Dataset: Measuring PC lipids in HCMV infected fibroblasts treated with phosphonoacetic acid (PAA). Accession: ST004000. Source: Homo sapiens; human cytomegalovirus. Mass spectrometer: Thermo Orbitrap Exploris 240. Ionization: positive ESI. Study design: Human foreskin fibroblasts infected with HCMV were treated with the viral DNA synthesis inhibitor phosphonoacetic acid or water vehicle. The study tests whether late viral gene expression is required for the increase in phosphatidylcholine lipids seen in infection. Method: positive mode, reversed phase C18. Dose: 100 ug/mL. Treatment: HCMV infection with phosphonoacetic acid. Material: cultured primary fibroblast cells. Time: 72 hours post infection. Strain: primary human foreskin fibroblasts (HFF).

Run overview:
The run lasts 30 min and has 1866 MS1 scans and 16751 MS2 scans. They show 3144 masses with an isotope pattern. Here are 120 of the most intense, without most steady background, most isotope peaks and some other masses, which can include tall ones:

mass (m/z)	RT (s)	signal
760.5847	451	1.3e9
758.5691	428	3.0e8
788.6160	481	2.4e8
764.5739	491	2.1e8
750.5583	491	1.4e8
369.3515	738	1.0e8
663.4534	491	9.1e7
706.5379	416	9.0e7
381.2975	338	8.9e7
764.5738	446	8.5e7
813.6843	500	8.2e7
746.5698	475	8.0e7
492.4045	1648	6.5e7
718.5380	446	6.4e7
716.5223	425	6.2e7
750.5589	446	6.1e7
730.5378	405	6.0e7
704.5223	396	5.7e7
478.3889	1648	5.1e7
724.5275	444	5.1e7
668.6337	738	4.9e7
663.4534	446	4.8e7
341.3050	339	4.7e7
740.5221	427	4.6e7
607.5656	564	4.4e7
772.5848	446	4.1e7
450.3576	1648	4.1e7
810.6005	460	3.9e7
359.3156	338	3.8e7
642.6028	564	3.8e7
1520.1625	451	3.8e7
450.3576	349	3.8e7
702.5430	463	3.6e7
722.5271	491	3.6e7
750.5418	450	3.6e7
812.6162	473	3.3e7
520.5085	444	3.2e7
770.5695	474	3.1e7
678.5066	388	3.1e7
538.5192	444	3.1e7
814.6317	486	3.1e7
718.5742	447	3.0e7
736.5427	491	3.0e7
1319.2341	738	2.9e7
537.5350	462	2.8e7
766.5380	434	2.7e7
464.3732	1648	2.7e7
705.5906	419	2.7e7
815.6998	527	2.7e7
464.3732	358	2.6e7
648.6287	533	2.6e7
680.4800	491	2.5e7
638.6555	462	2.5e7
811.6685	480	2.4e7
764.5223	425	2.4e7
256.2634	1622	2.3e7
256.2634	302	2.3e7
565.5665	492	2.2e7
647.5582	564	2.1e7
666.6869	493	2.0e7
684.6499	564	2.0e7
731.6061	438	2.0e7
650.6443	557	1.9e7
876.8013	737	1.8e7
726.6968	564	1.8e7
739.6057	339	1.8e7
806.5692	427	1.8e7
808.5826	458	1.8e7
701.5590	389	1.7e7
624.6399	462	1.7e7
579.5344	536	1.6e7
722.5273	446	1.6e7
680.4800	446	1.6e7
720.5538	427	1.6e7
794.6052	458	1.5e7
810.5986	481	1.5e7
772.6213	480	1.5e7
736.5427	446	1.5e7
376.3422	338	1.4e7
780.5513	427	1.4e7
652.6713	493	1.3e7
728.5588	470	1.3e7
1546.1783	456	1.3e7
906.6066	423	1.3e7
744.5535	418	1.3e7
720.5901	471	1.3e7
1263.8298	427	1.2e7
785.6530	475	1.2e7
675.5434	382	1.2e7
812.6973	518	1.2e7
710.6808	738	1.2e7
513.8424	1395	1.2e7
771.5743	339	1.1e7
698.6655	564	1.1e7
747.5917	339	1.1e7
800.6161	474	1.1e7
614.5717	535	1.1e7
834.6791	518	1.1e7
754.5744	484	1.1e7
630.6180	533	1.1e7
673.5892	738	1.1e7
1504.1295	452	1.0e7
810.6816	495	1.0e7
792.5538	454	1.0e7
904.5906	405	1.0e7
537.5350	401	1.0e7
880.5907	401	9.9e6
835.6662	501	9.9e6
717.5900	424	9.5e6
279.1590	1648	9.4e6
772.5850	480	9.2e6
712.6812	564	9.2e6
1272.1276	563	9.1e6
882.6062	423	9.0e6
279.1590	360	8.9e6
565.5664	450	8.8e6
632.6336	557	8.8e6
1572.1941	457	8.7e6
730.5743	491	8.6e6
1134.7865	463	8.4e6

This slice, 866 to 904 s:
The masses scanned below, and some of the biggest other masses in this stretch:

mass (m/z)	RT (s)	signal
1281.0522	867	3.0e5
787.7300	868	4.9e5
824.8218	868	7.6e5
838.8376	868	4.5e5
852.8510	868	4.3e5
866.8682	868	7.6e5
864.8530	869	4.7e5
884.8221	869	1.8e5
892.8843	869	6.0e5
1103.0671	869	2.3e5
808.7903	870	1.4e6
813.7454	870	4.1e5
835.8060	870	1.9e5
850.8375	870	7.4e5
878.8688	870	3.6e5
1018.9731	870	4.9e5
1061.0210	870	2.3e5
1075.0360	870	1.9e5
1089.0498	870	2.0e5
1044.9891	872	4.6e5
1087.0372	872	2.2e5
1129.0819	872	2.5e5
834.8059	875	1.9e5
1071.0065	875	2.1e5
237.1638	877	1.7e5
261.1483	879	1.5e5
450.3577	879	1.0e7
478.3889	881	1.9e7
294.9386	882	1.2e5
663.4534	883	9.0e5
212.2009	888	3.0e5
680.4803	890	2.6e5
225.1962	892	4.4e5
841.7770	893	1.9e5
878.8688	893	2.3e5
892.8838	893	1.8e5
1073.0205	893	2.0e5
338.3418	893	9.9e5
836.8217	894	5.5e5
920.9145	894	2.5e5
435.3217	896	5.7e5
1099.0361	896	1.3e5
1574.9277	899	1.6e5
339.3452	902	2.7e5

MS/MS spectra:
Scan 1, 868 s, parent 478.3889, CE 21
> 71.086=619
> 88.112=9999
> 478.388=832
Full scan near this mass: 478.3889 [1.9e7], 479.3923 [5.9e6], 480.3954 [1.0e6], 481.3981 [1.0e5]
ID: Assigned ions: 88.112 C5H14N+, 71.086 C5H11+. The ion is C29H52NO4+.

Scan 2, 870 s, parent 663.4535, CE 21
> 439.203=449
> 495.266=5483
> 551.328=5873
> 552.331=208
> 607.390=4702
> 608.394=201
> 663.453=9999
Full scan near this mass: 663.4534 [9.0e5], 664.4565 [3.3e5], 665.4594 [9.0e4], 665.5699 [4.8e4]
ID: [M+H]+ of C42H63O4P, probably Tris(2,4-di-tert-butylphenyl)phosphate, CC(C)(C)c1ccc(OP(=O)(Oc2ccc(C(C)(C)C)cc2C(C)(C)C)Oc2ccc(C(C)(C)C)cc2C(C)(C)C)c(C(C)(C)C)c1. Likely class: Organic phosphoric acids and derivatives.
Possible structures for C42H63O4P [M+H]+ (probability): 0.81 Tris(2,4-di-tert-butylphenyl)phosphate, CC(C)(C)c1ccc(OP(=O)(Oc2ccc(C(C)(C)C)cc2C(C)(C)C)Oc2ccc(C(C)(C)C)cc2C(C)(C)C)c(C(C)(C)C)c1; 0.19 none of these

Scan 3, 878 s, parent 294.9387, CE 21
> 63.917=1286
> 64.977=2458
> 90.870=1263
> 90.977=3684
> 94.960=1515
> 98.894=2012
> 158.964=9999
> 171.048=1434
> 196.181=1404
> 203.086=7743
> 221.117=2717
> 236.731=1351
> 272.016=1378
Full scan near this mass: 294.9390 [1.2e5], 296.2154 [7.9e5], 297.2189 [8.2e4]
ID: Reads as salt cluster ion.

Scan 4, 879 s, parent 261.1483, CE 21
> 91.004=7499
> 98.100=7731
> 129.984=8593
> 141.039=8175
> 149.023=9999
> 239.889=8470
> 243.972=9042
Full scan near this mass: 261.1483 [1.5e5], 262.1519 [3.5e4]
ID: Tentative composition C16H21O3+. A better scan would help confirm this.

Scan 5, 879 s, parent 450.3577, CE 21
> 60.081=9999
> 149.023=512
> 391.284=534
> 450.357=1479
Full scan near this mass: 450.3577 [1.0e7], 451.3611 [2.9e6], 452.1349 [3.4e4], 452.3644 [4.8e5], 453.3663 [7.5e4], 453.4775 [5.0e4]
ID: Fragment formulas: 391.284 C24H39O4+, 60.081 C3H10N+. The ion is C27H48NO4+.

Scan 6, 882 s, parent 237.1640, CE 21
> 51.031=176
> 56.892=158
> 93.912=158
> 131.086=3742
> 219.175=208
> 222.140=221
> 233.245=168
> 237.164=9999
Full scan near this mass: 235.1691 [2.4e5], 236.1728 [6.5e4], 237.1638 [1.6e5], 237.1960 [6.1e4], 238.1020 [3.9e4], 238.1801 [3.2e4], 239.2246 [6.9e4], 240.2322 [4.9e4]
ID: The ion is C18H21+.
Possible structures (probability): 0.08 1,1-bis(3,5-dimethylphenyl)ethanol, Cc1cc(C)cc(C(C)(O)c2cc(C)cc(C)c2)c1 as [M+H-H2O]+; 0.03 1-[1-(3,5-dimethylphenyl)ethenyl]-3,5-dimethylbenzene, C=C(c1cc(C)cc(C)c1)c1cc(C)cc(C)c1 as [M+H]+; 0.89 none of these

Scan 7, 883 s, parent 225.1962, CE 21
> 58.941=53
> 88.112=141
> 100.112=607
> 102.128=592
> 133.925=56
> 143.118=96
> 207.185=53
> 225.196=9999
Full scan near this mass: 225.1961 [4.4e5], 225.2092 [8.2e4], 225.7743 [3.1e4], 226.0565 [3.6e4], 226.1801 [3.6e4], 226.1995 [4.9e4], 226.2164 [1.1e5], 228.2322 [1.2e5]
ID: C13H24N2O, seen as [M+H]+; assigned to Dicyclohexylurea, O=C(NC1CCCCC1)NC1CCCCC1. Likely class: Organic carbonic acids and derivatives.
Possible structures for C13H24N2O [M+H]+ (probability): 0.92 Dicyclohexylurea, O=C(NC1CCCCC1)NC1CCCCC1; 0.08 none of these

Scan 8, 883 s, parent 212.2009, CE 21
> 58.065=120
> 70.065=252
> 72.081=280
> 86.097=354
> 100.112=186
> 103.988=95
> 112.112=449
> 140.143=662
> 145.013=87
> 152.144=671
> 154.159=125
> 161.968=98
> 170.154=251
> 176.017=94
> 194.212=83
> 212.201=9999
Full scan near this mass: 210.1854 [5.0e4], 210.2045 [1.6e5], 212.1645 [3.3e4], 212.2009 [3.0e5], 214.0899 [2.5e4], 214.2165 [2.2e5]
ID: Peaks explained: 152.144 C10H18N+, 140.143 C9H18N+, 112.112 C7H14N+, 86.097 C5H12N+, 72.081 C4H10N+, 70.065 C4H8N+. The ion is C13H26NO+.

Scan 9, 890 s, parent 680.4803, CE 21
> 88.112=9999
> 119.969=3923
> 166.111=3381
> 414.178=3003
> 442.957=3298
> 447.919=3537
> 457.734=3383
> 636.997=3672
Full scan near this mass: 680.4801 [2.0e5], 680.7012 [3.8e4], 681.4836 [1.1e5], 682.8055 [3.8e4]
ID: The ion is C42H67NO4P+. Another ion of the same compound would help confirm this. Some main peaks are unassigned, so the spectrum may be mixed.

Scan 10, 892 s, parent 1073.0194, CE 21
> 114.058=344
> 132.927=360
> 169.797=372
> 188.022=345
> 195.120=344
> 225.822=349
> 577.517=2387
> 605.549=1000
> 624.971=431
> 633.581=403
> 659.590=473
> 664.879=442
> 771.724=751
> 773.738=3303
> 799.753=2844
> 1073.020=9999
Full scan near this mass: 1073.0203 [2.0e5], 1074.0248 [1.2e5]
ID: Tentative composition C69H134NO6+.

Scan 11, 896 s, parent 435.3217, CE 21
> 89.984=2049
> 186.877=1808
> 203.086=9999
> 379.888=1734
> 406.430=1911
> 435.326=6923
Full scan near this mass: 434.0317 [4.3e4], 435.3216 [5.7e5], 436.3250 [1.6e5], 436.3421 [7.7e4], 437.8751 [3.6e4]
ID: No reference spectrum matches. Ranked ion formulas (unconfirmed): C25H43N2O4+ 0.38.

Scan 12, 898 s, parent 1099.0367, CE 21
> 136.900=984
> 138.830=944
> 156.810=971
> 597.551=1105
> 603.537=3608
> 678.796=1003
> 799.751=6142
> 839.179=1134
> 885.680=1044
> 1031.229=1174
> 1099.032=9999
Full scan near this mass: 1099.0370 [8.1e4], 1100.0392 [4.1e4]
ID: Tentative composition C71H136NO6+.

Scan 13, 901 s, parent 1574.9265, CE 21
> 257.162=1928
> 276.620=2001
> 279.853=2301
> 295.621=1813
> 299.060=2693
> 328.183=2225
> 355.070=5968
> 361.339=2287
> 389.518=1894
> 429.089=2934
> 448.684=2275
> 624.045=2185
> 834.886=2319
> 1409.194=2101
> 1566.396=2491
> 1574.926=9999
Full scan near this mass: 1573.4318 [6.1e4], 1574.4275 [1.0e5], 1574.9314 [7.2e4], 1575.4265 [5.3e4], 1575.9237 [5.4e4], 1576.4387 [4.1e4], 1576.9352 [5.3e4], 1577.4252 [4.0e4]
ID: Reads as siloxane background ion. A better scan would help confirm this. The spectrum may be mixed.

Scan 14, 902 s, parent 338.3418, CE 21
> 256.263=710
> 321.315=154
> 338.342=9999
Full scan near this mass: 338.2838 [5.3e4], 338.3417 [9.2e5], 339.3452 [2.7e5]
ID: C22H44NO+; most likely C22H43NO as [M+H]+. No structure assigned.

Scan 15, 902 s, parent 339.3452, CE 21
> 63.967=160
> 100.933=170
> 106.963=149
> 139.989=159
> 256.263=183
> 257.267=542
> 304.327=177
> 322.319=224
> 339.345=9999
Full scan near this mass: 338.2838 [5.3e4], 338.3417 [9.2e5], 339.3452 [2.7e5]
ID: The ion is C22H44NO+. The selected precursor is its M+1 isotope peak.

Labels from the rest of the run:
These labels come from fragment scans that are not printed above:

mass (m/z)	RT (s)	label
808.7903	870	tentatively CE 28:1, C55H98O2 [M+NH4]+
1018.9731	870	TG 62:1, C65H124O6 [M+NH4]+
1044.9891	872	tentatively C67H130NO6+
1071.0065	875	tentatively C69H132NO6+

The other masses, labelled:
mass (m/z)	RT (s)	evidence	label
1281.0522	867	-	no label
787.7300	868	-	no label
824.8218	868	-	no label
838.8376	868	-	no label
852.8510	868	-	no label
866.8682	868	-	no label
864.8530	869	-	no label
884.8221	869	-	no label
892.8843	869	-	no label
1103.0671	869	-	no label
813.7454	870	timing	probably [M+Na]+ of the molecule that gives 808.7903 (tentatively CE 28:1)
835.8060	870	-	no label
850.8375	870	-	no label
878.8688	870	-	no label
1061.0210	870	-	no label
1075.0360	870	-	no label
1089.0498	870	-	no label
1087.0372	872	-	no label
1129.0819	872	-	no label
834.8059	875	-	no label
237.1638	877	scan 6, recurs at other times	C18H21+ (perhaps background, or a peak's tail)
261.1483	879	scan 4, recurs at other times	tentatively C16H21O3+ (perhaps background, or a peak's tail)
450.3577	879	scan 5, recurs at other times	C27H48NO4+ (perhaps background, or a peak's tail)
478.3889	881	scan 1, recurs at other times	C29H52NO4+ (perhaps background, or a peak's tail)
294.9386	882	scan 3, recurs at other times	probably a salt cluster ion (perhaps background, or a peak's tail)
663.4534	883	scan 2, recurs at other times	likely Tris(2,4-di-tert-butylphenyl)phosphate, C42H63O4P [M+H]+, usually a lab contaminant (perhaps background, or a peak's tail)
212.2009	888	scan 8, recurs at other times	C13H26NO+ (perhaps background, or a peak's tail)
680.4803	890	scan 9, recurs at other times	probably C42H67NO4P+ (the spectrum may be mixed) (perhaps background, or a peak's tail)
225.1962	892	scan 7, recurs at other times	Dicyclohexylurea, C13H24N2O [M+H]+, usually a lab contaminant (perhaps background, or a peak's tail)
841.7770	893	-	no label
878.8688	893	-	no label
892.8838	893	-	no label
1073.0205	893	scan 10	tentatively C69H134NO6+
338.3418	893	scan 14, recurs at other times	probably C22H43NO [M+H]+ (perhaps background, or a peak's tail)
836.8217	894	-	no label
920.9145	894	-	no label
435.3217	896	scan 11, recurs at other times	no label (perhaps background, or a peak's tail)
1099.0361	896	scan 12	tentatively C71H136NO6+
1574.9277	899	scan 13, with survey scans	probably an isotope peak of 1574.4305
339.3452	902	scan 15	perhaps an isotope peak of C22H44NO+

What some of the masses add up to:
- At 870 s, 2 masses probably come from one molecule, tentatively CE 28:1 (C55H98O2): 808.7903 [M+NH4]+ and 813.7454 [M+Na]+.